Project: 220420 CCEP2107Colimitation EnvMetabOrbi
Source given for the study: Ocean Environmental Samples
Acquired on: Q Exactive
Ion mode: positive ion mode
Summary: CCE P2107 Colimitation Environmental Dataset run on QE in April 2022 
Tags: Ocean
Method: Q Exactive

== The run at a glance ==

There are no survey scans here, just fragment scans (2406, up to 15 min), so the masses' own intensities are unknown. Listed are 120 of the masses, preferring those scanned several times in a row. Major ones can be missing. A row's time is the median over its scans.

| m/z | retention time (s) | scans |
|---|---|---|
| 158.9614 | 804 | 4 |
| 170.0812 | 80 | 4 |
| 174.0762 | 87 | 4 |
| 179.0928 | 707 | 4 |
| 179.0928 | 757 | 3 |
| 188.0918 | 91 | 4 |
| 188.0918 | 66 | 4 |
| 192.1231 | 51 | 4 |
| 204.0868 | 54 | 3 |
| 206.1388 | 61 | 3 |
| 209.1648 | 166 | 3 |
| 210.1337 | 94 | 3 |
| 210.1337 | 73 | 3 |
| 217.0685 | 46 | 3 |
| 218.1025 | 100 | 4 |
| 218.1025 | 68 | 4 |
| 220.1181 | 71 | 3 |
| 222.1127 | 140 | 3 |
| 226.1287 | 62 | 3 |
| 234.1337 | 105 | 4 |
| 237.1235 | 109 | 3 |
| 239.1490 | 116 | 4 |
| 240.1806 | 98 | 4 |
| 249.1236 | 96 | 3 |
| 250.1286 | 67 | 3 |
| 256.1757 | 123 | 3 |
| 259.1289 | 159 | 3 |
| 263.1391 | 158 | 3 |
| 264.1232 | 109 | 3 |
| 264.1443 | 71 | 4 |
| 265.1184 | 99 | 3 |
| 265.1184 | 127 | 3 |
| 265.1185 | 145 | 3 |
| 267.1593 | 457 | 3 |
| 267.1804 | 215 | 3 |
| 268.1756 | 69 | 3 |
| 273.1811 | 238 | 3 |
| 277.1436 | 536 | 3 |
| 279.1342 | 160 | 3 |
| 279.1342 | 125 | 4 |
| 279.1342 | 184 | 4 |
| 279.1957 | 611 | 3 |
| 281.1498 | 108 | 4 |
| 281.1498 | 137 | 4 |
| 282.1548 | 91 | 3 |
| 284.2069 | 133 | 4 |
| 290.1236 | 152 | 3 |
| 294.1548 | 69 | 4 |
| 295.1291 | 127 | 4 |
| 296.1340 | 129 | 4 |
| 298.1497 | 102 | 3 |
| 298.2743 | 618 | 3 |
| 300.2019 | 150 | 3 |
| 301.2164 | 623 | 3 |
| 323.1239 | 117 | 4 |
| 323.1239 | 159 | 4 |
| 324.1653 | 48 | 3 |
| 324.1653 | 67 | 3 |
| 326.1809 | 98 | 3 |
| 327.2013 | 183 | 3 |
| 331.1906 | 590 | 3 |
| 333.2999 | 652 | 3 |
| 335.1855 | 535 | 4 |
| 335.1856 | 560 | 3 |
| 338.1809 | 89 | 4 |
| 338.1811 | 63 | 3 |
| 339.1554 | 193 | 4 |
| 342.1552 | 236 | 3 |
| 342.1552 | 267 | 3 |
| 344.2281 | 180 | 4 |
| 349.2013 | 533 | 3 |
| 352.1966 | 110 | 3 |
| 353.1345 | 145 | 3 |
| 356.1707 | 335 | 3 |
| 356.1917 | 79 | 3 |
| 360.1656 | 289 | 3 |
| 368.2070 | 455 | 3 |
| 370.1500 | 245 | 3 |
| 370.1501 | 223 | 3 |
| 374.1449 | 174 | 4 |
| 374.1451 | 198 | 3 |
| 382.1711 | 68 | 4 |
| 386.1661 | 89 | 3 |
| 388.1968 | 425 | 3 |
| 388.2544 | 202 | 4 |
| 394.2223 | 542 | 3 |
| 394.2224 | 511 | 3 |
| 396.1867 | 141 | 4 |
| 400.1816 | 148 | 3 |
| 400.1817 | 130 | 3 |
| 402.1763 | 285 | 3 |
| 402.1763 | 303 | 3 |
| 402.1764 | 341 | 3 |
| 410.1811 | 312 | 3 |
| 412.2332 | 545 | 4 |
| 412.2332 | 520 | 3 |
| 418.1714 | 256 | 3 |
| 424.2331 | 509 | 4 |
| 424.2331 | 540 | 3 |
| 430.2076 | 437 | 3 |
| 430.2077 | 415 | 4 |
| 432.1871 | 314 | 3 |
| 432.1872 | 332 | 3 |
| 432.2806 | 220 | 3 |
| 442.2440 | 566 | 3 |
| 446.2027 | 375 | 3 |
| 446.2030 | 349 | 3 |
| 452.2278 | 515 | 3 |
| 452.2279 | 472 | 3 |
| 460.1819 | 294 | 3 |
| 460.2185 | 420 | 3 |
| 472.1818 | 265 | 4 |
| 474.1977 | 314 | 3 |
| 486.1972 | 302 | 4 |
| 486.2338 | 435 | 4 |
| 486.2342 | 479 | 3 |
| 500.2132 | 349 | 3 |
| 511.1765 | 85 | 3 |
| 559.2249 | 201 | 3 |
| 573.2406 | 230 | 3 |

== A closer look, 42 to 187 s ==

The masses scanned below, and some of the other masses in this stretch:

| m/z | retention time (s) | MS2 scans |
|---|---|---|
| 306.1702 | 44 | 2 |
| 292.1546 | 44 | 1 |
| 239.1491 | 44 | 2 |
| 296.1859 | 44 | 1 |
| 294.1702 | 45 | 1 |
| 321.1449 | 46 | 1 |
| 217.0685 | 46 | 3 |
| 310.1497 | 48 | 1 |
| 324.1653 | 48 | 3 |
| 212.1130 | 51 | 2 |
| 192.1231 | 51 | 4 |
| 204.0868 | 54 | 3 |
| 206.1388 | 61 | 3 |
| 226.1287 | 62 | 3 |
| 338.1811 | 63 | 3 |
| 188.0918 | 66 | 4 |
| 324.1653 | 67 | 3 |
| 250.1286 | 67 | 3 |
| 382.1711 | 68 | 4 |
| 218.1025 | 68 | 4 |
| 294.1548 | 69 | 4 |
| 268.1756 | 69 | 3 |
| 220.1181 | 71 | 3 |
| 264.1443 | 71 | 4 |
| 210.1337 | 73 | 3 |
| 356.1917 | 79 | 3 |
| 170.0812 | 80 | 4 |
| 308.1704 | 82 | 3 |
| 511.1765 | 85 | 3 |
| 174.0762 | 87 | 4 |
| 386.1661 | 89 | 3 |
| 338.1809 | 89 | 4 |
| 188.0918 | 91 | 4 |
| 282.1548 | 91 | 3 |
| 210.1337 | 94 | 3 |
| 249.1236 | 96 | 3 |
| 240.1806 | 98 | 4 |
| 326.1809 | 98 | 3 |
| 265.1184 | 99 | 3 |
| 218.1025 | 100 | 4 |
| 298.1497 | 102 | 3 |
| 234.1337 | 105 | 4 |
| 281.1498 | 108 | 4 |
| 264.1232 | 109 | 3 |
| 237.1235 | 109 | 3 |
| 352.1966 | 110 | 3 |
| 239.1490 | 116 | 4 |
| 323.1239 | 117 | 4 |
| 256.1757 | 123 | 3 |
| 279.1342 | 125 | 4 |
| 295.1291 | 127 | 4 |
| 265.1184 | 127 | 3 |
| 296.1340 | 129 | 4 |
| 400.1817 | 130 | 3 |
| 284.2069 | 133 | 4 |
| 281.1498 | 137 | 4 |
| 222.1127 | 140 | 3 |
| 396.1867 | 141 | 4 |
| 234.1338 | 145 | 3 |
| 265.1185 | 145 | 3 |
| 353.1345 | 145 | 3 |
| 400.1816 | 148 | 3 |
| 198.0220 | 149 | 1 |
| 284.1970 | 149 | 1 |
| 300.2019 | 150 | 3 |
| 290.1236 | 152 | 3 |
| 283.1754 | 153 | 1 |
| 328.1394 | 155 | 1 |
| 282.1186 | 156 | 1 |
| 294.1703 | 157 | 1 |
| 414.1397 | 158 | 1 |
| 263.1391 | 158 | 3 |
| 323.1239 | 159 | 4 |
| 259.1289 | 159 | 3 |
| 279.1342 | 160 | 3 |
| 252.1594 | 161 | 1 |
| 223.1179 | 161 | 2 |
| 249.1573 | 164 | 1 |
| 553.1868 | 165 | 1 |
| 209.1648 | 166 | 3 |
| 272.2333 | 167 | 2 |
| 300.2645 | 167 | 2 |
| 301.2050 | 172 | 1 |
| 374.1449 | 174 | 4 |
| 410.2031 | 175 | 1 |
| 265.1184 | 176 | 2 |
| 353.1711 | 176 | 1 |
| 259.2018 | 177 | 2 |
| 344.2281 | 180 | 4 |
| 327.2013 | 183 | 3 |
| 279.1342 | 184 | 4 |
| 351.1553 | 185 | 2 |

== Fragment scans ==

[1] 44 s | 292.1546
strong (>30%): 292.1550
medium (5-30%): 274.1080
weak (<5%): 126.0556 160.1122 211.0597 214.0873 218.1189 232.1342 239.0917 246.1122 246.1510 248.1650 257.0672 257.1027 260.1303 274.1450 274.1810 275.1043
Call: C16H22NO4+; most likely C16H21NO4 as [M+H]+. No structure assigned. Confidence 0.78.
Possible structures for C16H21NO4 [M+H]+ (probability): 4-cyano-4-(3,4-dimethoxyphenyl)-5-methylhexanoic acid, COc1ccc(C(C#N)(CCC(=O)O)C(C)C)cc1OC 20%; CCOC(=O)c1cc(C=CC(C)=CC(=O)OC)n(C)c1C 4%; not listed 76%
Assigned peaks: m/z 292.1550 C16H22NO4+ (precursor); m/z 274.1450 C16H20NO3+ loss of H2O; m/z 248.1650 C15H22NO2+ loss of CO2; m/z 246.1122 C14H16NO3+ loss of C2H6O; m/z 232.1342 C14H18NO2+ loss of C2H4O2; m/z 214.0873 C13H12NO2+; m/z 160.1122 C11H14N+; m/z 126.0556 C6H8NO2+

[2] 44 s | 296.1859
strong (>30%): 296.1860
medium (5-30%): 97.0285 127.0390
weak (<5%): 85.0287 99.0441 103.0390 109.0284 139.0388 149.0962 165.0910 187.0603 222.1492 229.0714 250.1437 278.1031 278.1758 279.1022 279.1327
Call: Losses from the precursor: H2O to 278.1758, C2H6O to 250.1437. Small ions: 149.0962 C10H13O+, 139.0388 C7H7O3+, 127.0390 C6H7O3+, 109.0284 C6H5O2+, 103.0390 C4H7O3+, 99.0441 C5H7O2+, 97.0285 C5H5O2+, 85.0287 C4H5O2+. No confident formula. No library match.

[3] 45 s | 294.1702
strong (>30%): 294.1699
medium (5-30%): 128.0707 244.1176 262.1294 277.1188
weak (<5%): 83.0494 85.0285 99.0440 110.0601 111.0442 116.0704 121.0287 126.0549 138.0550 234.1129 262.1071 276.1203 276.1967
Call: The ion is C16H24NO4+. A better scan would help confirm this. Confidence 0.98.
Assigned peaks: m/z 294.1699 C16H24NO4+ (precursor); m/z 234.1129 C13H16NO3+ loss of C3H8O; m/z 138.0550 C7H8NO2+; m/z 128.0707 C6H10NO2+; m/z 126.0549 C6H8NO2+; m/z 121.0287 C7H5O2+; m/z 116.0704 C5H10NO2+; m/z 111.0442 C6H7O2+; m/z 110.0601 C6H8NO+; m/z 99.0440 C5H7O2+; m/z 85.0285 C4H5O2+; m/z 83.0494 C5H7O+

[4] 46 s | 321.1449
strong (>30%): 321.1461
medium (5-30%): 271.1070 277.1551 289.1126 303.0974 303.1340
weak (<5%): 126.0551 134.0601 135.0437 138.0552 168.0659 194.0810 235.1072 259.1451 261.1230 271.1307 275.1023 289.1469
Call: C16H21N2O5+; most likely C16H20N2O5 as [M+H]+. No structure assigned. Confidence 0.79.
Assigned peaks: m/z 321.1461 C16H21N2O5+ (precursor); m/z 303.1340 C16H19N2O4+ loss of H2O; m/z 277.1551 C15H21N2O3+ loss of CO2; m/z 275.1023 C14H15N2O4+ loss of C2H6O; m/z 261.1230 C14H17N2O3+ loss of C2H4O2; m/z 259.1451 C15H19N2O2+ loss of CH2O3; m/z 235.1072 C12H15N2O3+ loss of C4H6O2; m/z 194.0810 C10H12NO3+; m/z 168.0659 C8H10NO3+; m/z 138.0552 C7H8NO2+; m/z 135.0437 C8H7O2+; m/z 134.0601 C8H8NO+; m/z 126.0551 C6H8NO2+

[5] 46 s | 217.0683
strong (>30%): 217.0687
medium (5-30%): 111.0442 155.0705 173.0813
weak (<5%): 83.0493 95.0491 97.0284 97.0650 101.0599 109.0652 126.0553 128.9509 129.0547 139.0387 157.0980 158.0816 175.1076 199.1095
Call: C7H14NaO6+; most likely C7H14O6 as [M+Na]+. No structure assigned.

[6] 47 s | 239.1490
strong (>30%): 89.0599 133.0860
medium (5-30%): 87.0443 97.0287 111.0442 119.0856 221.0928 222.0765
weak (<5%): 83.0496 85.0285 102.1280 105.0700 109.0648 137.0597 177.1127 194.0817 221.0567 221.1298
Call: Likely pentaethylene glycol, OCCOCCOCCOCCOCCO (C10H22O6, [M+H]+). Confidence 0.75.
Possible structures for C10H22O6 [M+H]+ (probability): pentaethylene glycol, OCCOCCOCCOCCOCCO 75%; not listed 25%
Assigned peaks: m/z 133.0860 C6H13O3+ (piece *CCOCCOCCO); m/z 119.0856 C9H11+; m/z 111.0442 C6H7O2+; m/z 109.0648 C7H9O+; m/z 105.0700 C8H9+; m/z 97.0287 C5H5O2+; m/z 89.0599 C4H9O2+ (piece *CCOCCO); m/z 87.0443 C4H7O2+; m/z 85.0285 C4H5O2+; m/z 83.0496 C5H7O+

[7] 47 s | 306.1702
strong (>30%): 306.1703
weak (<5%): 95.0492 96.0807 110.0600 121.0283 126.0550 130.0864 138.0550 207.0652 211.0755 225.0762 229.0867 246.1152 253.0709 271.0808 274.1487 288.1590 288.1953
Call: Tentative composition C17H24NO4+. Confidence 0.72.
Assigned peaks: m/z 306.1703 C17H24NO4+ (precursor); m/z 288.1590 C17H22NO3+ loss of H2O; m/z 229.0867 C14H13O3+; m/z 211.0755 C14H11O2+; m/z 207.0652 C11H11O4+ loss of C6H13N; m/z 138.0550 C7H8NO2+; m/z 130.0864 C6H12NO2+; m/z 126.0550 C6H8NO2+; m/z 121.0283 C7H5O2+; m/z 110.0600 C6H8NO+; m/z 96.0807 C6H10N+; m/z 95.0492 C6H7O+

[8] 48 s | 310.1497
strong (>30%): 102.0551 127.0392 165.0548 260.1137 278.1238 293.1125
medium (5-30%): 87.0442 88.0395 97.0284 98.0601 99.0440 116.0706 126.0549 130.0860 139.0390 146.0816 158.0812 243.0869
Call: C12H24NO8+; most likely C12H23NO8 as [M+H]+. No structure assigned. Confidence 0.85.
Assigned peaks: m/z 278.1238 C11H20NO7+ loss of CH4O; m/z 260.1137 C11H18NO6+; m/z 243.0869 C11H15O6+; m/z 165.0548 C9H9O3+; m/z 158.0812 C7H12NO3+; m/z 146.0816 C6H12NO3+; m/z 139.0390 C7H7O3+; m/z 130.0860 C6H12NO2+; m/z 127.0392 C6H7O3+; m/z 126.0549 C6H8NO2+; m/z 116.0706 C5H10NO2+; m/z 102.0551 C4H8NO2+; m/z 99.0440 C5H7O2+; m/z 98.0601 C5H8NO+; m/z 97.0284 C5H5O2+; m/z 88.0395 C3H6NO2+; m/z 87.0442 C4H7O2+

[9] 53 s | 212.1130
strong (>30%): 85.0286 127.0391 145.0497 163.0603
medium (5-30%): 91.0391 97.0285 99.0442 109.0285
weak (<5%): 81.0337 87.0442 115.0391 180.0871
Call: Appears at about the same time as scan 5, and the two masses fit one molecule, C7H14O6, as [M+Na]+ there and [M+NH4]+ here. [M+NH4]+ of C7H14O6; a weak lead is Methyl beta-galactoside, COC1OC(CO)C(O)C(O)C1O or something close to it. Confidence 0.51.
Assigned peaks: m/z 163.0603 C6H11O5+; m/z 145.0497 C6H9O4+; m/z 127.0391 C6H7O3+; m/z 109.0285 C6H5O2+; m/z 99.0442 C5H7O2+; m/z 97.0285 C5H5O2+; m/z 91.0391 C3H7O3+; m/z 85.0286 C4H5O2+

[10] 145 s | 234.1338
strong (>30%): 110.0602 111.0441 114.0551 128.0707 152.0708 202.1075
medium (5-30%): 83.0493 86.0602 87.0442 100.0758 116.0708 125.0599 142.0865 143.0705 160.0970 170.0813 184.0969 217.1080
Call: [M+H]+ of C10H19NO5; a weak lead is N-(4-hydroxy-5,6-dimethoxy-2-methyloxan-3-yl)acetamide, COC1OC(C)C(NC(C)=O)C(O)C1OC or something close to it. Confidence 0.50.
Assigned peaks: m/z 217.1080 C10H17O5+ loss of NH3; m/z 202.1075 C9H16NO4+ loss of CH4O; m/z 184.0969 C9H14NO3+; m/z 170.0813 C8H12NO3+; m/z 160.0970 C7H14NO3+ loss of C3H6O2; m/z 152.0708 C8H10NO2+; m/z 143.0705 C7H11O3+ loss of C3H9NO2; m/z 142.0865 C7H12NO2+ loss of C3H8O3; m/z 128.0707 C6H10NO2+; m/z 125.0599 C7H9O2+; m/z 116.0708 C5H10NO2+; m/z 114.0551 C5H8NO2+; m/z 111.0441 C6H7O2+; m/z 110.0602 C6H8NO+; m/z 100.0758 C5H10NO+; m/z 87.0442 C4H7O2+; m/z 86.0602 C4H8NO+; m/z 83.0493 C5H7O+

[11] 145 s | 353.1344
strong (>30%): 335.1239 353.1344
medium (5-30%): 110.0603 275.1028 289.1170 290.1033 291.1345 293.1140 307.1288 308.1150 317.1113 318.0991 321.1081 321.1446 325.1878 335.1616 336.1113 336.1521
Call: Tentative composition C16H21N2O7+. Confidence 0.88.
Assigned peaks: m/z 353.1344 C16H21N2O7+ (precursor); m/z 335.1239 C16H19N2O6+ loss of H2O; m/z 321.1081 C15H17N2O6+ loss of CH4O; m/z 307.1288 C15H19N2O5+ loss of CH2O2; m/z 293.1140 C14H17N2O5+ loss of C2H4O2; m/z 291.1345 C15H19N2O4+ loss of CH2O3; m/z 290.1033 C15H16NO5+ loss of CH5NO2; m/z 275.1028 C14H15N2O4+ loss of C2H6O3; m/z 110.0603 C6H8NO+

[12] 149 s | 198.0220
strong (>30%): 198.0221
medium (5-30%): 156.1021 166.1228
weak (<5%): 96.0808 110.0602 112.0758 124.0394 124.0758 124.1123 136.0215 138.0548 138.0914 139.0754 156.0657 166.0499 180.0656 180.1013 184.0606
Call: Small ions: 138.0548 C7H8NO2+, 124.0394 C6H6NO2+, 110.0602 C6H8NO+. No confident formula. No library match.

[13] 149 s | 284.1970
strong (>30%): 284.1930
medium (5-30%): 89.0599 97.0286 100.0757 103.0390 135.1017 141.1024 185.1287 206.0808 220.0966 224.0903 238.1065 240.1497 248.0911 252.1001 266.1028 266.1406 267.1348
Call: Small ions: 141.1024 C7H13N2O+, 135.1017 C6H15O3+, 103.0390 C4H7O3+, 100.0757 C5H10NO+, 97.0286 C5H5O2+, 89.0599 C4H9O2+. Often a marker: 89.0599 (polyethylene glycol unit); isomers are possible. No confident formula. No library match.

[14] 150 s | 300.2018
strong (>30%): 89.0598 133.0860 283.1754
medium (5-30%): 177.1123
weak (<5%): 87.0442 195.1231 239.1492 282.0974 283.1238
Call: Best structure, with high confidence: Hexaethylene glycol, OCCOCCOCCOCCOCCOCCO (C12H26O7, [M+NH4]+). Confidence 0.95. Likely class: Organooxygen compounds.
Possible structures for C12H26O7 [M+NH4]+ (probability): Hexaethylene glycol, OCCOCCOCCOCCOCCOCCO 95%; not listed 5%
Assigned peaks: m/z 283.1754 C12H27O7+ loss of NH3; m/z 133.0860 C6H13O3+ (piece *CCOCCOCCO); m/z 89.0598 C4H9O2+ (piece *CCOCCO)

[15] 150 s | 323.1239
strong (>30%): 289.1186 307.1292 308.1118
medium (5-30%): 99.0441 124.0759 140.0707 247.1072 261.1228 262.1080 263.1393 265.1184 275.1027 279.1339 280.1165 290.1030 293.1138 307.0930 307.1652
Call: The ion is C15H19N2O6+. A better scan would help confirm this.

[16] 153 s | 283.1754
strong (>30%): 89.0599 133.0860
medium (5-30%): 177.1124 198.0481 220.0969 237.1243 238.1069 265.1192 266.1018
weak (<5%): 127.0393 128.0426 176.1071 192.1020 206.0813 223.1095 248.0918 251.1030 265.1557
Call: Elutes with scan 14, and together they fit one molecule, C12H26O7, as [M+NH4]+ there and [M+H]+ here. Without that clue: Small ions: 133.0860 C6H13O3+, 89.0599 C4H9O2+. Often a marker: 133.0860 (polyethylene glycol unit), 89.0599 (polyethylene glycol unit); isomers are possible. Ranked ion formulas (unconfirmed): C12H27O7+ 0.20. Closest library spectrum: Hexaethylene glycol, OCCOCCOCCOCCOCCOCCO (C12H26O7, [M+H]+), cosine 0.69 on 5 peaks; too weak to name it.

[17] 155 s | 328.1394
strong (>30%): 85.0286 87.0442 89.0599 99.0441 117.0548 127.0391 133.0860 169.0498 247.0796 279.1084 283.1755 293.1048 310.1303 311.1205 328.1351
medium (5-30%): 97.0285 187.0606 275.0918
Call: C15H22NO7+; most likely C15H21NO7 as [M+H]+. No structure assigned. Confidence 0.72.
Assigned peaks: m/z 275.0918 C15H15O5+ loss of 2 H2O + NH3; m/z 187.0606 C8H11O5+; m/z 169.0498 C8H9O4+; m/z 133.0860 C6H13O3+; m/z 127.0391 C6H7O3+; m/z 117.0548 C5H9O3+; m/z 99.0441 C5H7O2+; m/z 97.0285 C5H5O2+; m/z 89.0599 C4H9O2+; m/z 87.0442 C4H7O2+; m/z 85.0286 C4H5O2+

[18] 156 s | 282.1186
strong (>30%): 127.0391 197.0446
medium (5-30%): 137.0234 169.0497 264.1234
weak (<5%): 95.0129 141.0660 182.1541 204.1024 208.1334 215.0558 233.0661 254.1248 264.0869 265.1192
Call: C10H20NO8+; most likely C10H16O8 as [M+NH4]+. No structure assigned. Confidence 0.88.
Assigned peaks: m/z 197.0446 C9H9O5+; m/z 169.0497 C8H9O4+; m/z 137.0234 C7H5O3+; m/z 127.0391 C6H7O3+

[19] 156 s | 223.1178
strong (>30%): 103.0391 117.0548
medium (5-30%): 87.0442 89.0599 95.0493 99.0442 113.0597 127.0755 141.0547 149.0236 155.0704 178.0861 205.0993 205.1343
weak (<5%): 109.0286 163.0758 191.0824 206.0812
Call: Ranked ion formulas (unconfirmed): C9H19O6+ 0.74. The first would be C9H18O6 as [M+H]+. Under C9H19O6+: fragment formulas: 155.0704 C8H11O3+, 141.0547 C7H9O3+, 127.0755 C7H11O2+, 117.0548 C5H9O3+, 113.0597 C6H9O2+, 103.0391 C4H7O3+, 99.0442 C5H7O2+, 95.0493 C6H7O+, 89.0599 C4H9O2+, 87.0442 C4H7O2+. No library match.

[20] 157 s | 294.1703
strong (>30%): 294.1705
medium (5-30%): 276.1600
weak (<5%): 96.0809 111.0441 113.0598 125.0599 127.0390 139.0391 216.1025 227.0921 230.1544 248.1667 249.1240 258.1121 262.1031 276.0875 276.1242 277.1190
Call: Tentative composition C16H24NO4+. Confidence 0.85.
Assigned peaks: m/z 294.1705 C16H24NO4+ (precursor); m/z 276.1600 C16H22NO3+ loss of H2O; m/z 230.1544 C15H20NO+ loss of CH2O2 + H2O; m/z 216.1025 C13H14NO2+; m/z 139.0391 C7H7O3+; m/z 127.0390 C6H7O3+; m/z 125.0599 C7H9O2+; m/z 113.0598 C6H9O2+; m/z 111.0441 C6H7O2+; m/z 96.0809 C6H10N+

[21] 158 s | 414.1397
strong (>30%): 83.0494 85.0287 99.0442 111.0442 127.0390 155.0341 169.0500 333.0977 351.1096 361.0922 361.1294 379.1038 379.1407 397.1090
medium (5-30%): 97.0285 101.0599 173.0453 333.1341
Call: C18H24NO10+; most likely C18H20O10 as [M+NH4]+. No structure assigned. Confidence 0.88.
Assigned peaks: m/z 379.1038 C18H19O9+ loss of H2O + NH3; m/z 361.0922 C18H17O8+ loss of 2 H2O + NH3; m/z 333.0977 C17H17O7+; m/z 173.0453 C7H9O5+; m/z 169.0500 C8H9O4+; m/z 155.0341 C7H7O4+; m/z 127.0390 C6H7O3+; m/z 111.0442 C6H7O2+; m/z 101.0599 C5H9O2+; m/z 99.0442 C5H7O2+; m/z 97.0285 C5H5O2+; m/z 85.0287 C4H5O2+; m/z 83.0494 C5H7O+

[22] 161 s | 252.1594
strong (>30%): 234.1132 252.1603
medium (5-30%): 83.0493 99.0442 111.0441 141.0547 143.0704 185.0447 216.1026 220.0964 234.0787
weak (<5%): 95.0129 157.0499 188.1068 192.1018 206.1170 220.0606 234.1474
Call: Tentative composition C14H22NO3+. Confidence 0.84.
Assigned peaks: m/z 252.1603 C14H22NO3+ (precursor); m/z 206.1170 C12H16NO2+ loss of C2H6O; m/z 192.1018 C11H14NO2+ loss of C3H8O; m/z 188.1068 C12H14NO+; m/z 143.0704 C7H11O3+; m/z 141.0547 C7H9O3+; m/z 111.0441 C6H7O2+; m/z 99.0442 C5H7O2+; m/z 95.0129 C5H3O2+; m/z 83.0493 C5H7O+

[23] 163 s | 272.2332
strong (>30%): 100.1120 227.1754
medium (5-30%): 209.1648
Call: Losses from the precursor: C2H7N to 227.1754. Ranked ion formulas (unconfirmed): C14H30N3O2+ 0.83. The first would be C14H29N3O2 as [M+H]+. Under C14H30N3O2+: assigned product ions: 227.1754 C12H23N2O2+, 209.1648 C12H21N2O+, 100.1120 C6H14N+. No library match.

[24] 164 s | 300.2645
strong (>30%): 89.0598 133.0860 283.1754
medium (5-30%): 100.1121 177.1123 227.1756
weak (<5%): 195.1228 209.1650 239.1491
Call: Small ions: 100.1121 C6H14N+, 89.0598 C4H9O2+. Often a marker: 89.0598 (polyethylene glycol unit); isomers are possible. No confident formula. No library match.

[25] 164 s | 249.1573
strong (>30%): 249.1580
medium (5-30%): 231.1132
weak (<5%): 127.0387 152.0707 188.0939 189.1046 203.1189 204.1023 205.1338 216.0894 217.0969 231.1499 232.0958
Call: The ion is C12H22N2NaO2+. Another ion of the same compound would help confirm this.

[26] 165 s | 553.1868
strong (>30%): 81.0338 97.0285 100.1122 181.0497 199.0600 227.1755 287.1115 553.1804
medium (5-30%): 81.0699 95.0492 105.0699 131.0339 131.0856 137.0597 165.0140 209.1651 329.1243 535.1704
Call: Small ions: 131.0856 C10H11+, 131.0339 C5H7O4+, 105.0699 C8H9+, 100.1122 C6H14N+, 97.0285 C5H5O2+, 95.0492 C6H7O+, 81.0699 C6H9+, 81.0338 C5H5O+. No confident formula. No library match.

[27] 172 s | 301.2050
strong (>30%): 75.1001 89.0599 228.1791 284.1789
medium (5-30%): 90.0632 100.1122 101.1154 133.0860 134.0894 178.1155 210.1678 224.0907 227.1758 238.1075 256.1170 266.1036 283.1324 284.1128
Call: Losses from the precursor: NH3 to 284.1789. Small ions: 100.1122 C6H14N+, 89.0599 C4H9O2+. Often a marker: 89.0599 (polyethylene glycol unit); isomers are possible. No confident formula. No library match.

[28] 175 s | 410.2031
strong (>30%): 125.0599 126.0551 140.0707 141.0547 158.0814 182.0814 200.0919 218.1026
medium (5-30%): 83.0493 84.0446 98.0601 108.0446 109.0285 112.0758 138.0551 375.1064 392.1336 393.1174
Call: Small ions: 158.0814 C7H12NO3+, 141.0547 C7H9O3+, 140.0707 C7H10NO2+, 138.0551 C7H8NO2+, 126.0551 C6H8NO2+, 125.0599 C7H9O2+, 112.0758 C6H10NO+, 109.0285 C6H5O2+, 108.0446 C6H6NO+, 98.0601 C5H8NO+, 84.0446 C4H6NO+, 83.0493 C5H7O+. Often a marker: 84.0446 (glutamate or glutamine fragment); isomers are possible. Ranked ion formulas (unconfirmed): C17H32NO10+ 0.32. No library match.

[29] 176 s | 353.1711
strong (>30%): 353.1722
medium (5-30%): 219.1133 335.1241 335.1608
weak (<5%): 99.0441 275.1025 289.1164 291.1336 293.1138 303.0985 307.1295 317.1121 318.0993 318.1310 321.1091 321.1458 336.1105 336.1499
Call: C17H25N2O6+; most likely C17H24N2O6 as [M+H]+. No structure assigned. A better scan would help confirm this. Confidence 0.76.
Assigned peaks: m/z 353.1722 C17H25N2O6+ (precursor); m/z 335.1608 C17H23N2O5+ loss of H2O; m/z 321.1458 C16H21N2O5+ loss of CH4O; m/z 307.1295 C15H19N2O5+ loss of C2H6O; m/z 293.1138 C14H17N2O5+ loss of C3H8O; m/z 291.1336 C15H19N2O4+ loss of C2H6O2; m/z 275.1025 C14H15N2O4+; m/z 219.1133 C12H15N2O2+; m/z 99.0441 C5H7O2+

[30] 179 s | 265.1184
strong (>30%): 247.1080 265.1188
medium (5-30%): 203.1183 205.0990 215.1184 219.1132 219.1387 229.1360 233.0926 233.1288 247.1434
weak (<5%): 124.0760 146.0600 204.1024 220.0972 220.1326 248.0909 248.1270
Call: The ion is C13H17N2O4+.

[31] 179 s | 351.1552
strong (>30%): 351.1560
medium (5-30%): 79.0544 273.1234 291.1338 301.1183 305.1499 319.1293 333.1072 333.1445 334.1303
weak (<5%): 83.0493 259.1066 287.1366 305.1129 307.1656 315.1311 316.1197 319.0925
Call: Tentative composition C17H23N2O6+. Confidence 0.85.
Assigned peaks: m/z 351.1560 C17H23N2O6+ (precursor); m/z 333.1445 C17H21N2O5+ loss of H2O; m/z 319.1293 C16H19N2O5+ loss of CH4O; m/z 307.1656 C16H23N2O4+ loss of CO2; m/z 305.1499 C16H21N2O4+ loss of CH2O2; m/z 305.1129 C15H17N2O5+ loss of C2H6O; m/z 301.1183 C16H17N2O4+; m/z 291.1338 C15H19N2O4+ loss of C2H4O2; m/z 287.1366 C13H21NO6+•; m/z 273.1234 C15H17N2O3+ loss of C2H6O3; m/z 83.0493 C5H7O+; m/z 79.0544 C6H7+

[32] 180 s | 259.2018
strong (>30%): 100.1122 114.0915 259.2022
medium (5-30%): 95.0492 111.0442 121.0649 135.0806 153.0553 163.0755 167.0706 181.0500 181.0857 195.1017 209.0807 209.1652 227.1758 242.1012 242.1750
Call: Tentative composition C13H27N2O3+. Confidence 0.54.
Assigned peaks: m/z 259.2022 C13H27N2O3+ (precursor); m/z 242.1750 C13H24NO3+ loss of NH3; m/z 227.1758 C12H23N2O2+ loss of CH4O; m/z 209.1652 C12H21N2O+; m/z 135.0806 C9H11O+; m/z 121.0649 C8H9O+; m/z 114.0915 C6H12NO+; m/z 111.0442 C6H7O2+; m/z 100.1122 C6H14N+; m/z 95.0492 C6H7O+

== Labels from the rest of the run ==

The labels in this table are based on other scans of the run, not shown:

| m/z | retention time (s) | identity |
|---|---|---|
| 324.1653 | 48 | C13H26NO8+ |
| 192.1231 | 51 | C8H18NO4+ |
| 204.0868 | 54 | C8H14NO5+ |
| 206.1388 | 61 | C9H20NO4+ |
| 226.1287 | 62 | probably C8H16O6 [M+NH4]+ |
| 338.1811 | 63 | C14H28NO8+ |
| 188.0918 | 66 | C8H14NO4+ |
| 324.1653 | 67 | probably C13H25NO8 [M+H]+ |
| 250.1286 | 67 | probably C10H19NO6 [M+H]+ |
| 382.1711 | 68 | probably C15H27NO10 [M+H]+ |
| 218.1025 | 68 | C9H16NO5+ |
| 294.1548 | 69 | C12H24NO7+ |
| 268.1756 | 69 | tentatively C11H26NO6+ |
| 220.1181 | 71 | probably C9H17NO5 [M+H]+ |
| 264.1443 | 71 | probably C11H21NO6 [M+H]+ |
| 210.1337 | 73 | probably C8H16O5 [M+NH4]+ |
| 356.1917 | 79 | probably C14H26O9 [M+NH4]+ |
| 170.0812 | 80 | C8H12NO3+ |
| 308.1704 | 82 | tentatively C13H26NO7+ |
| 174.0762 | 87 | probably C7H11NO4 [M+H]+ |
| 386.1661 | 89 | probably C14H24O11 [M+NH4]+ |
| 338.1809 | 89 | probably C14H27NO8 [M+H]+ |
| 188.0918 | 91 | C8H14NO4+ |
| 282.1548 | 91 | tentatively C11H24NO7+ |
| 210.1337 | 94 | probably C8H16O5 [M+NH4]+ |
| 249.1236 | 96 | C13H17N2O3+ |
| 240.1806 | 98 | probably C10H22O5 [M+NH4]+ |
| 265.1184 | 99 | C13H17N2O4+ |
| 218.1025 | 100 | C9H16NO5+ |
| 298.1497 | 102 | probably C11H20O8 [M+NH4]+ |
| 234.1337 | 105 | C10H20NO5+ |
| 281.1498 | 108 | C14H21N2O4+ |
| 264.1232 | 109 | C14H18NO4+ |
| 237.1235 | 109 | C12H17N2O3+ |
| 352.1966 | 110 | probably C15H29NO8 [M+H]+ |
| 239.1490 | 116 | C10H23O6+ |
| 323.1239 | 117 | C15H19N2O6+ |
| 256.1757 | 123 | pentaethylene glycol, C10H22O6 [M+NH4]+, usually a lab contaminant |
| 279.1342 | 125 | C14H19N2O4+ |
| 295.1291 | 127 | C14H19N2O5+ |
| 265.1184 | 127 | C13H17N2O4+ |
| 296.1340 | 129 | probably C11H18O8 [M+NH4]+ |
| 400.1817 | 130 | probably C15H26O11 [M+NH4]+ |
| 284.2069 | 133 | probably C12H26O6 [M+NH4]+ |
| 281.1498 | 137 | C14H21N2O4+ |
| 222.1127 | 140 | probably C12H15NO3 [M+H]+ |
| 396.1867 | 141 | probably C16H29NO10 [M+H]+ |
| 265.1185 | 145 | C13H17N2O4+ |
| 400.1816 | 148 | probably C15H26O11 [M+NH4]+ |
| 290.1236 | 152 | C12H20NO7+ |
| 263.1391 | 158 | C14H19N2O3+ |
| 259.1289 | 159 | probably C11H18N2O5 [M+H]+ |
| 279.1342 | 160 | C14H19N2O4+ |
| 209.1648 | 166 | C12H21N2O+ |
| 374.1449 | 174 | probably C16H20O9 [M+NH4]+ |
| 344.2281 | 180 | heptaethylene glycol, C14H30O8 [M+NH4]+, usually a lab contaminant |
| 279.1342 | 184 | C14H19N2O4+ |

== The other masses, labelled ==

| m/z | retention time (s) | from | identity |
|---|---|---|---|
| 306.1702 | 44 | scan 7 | tentatively C17H24NO4+ |
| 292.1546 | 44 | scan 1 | probably C16H21NO4 [M+H]+ |
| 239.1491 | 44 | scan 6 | likely pentaethylene glycol, C10H22O6 [M+H]+, usually a lab contaminant |
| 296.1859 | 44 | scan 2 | unknown |
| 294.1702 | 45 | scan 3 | probably C16H24NO4+ |
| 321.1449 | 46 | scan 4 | probably C16H20N2O5 [M+H]+ |
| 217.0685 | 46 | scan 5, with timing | probably [M+Na]+ of the molecule that gives 212.1130 (tentatively Methyl beta-galactoside or an isomer) |
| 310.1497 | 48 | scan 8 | probably C12H23NO8 [M+H]+ |
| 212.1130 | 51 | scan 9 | tentatively Methyl beta-galactoside or an isomer, C7H14O6 [M+NH4]+ |
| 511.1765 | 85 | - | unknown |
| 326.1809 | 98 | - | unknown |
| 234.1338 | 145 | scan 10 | tentatively N-(4-hydroxy-5,6-dimethoxy-2-methyloxan-3-yl)acetamide or an isomer, C10H19NO5 [M+H]+ |
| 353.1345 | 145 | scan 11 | tentatively C16H21N2O7+ |
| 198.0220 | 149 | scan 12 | unknown |
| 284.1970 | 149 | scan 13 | unknown |
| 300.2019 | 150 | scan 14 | Hexaethylene glycol, C12H26O7 [M+NH4]+, usually a lab contaminant |
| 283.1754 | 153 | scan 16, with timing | probably [M+H]+ of the molecule that gives 300.2019 (Hexaethylene glycol), usually a lab contaminant |
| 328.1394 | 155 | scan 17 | probably C15H21NO7 [M+H]+ |
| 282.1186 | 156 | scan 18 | probably C10H16O8 [M+NH4]+ |
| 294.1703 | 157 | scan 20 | tentatively C16H24NO4+ |
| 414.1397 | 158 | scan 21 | probably C18H20O10 [M+NH4]+ |
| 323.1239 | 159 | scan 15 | probably C15H19N2O6+ |
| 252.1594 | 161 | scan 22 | tentatively C14H22NO3+ |
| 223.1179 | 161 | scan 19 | unknown |
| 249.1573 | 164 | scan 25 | probably C12H22N2NaO2+ |
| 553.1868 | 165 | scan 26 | unknown |
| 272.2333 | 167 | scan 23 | unknown |
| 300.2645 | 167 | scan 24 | unknown |
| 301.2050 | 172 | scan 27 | unknown |
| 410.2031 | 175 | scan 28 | unknown |
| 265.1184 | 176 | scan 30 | probably C13H17N2O4+ |
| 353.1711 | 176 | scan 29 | probably C17H24N2O6 [M+H]+ |
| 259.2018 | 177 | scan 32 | tentatively C13H27N2O3+ |
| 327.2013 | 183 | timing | probably [M+H]+ of the molecule that gives 344.2281 (heptaethylene glycol), usually a lab contaminant |
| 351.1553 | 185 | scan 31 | tentatively C17H23N2O6+ |

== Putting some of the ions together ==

- At 51 s, 2 masses probably come from one molecule, tentatively Methyl beta-galactoside or an isomer (C7H14O6): 212.1130 [M+NH4]+ and 217.0685 [M+Na]+.
- At 150 s, 2 masses probably come from one molecule, Hexaethylene glycol (C12H26O7), usually a lab contaminant: 300.2019 [M+NH4]+ and 283.1754 [M+H]+.
- At 180 s, 2 masses probably come from one molecule, heptaethylene glycol (C14H30O8), usually a lab contaminant: 344.2281 [M+NH4]+ and 327.2013 [M+H]+.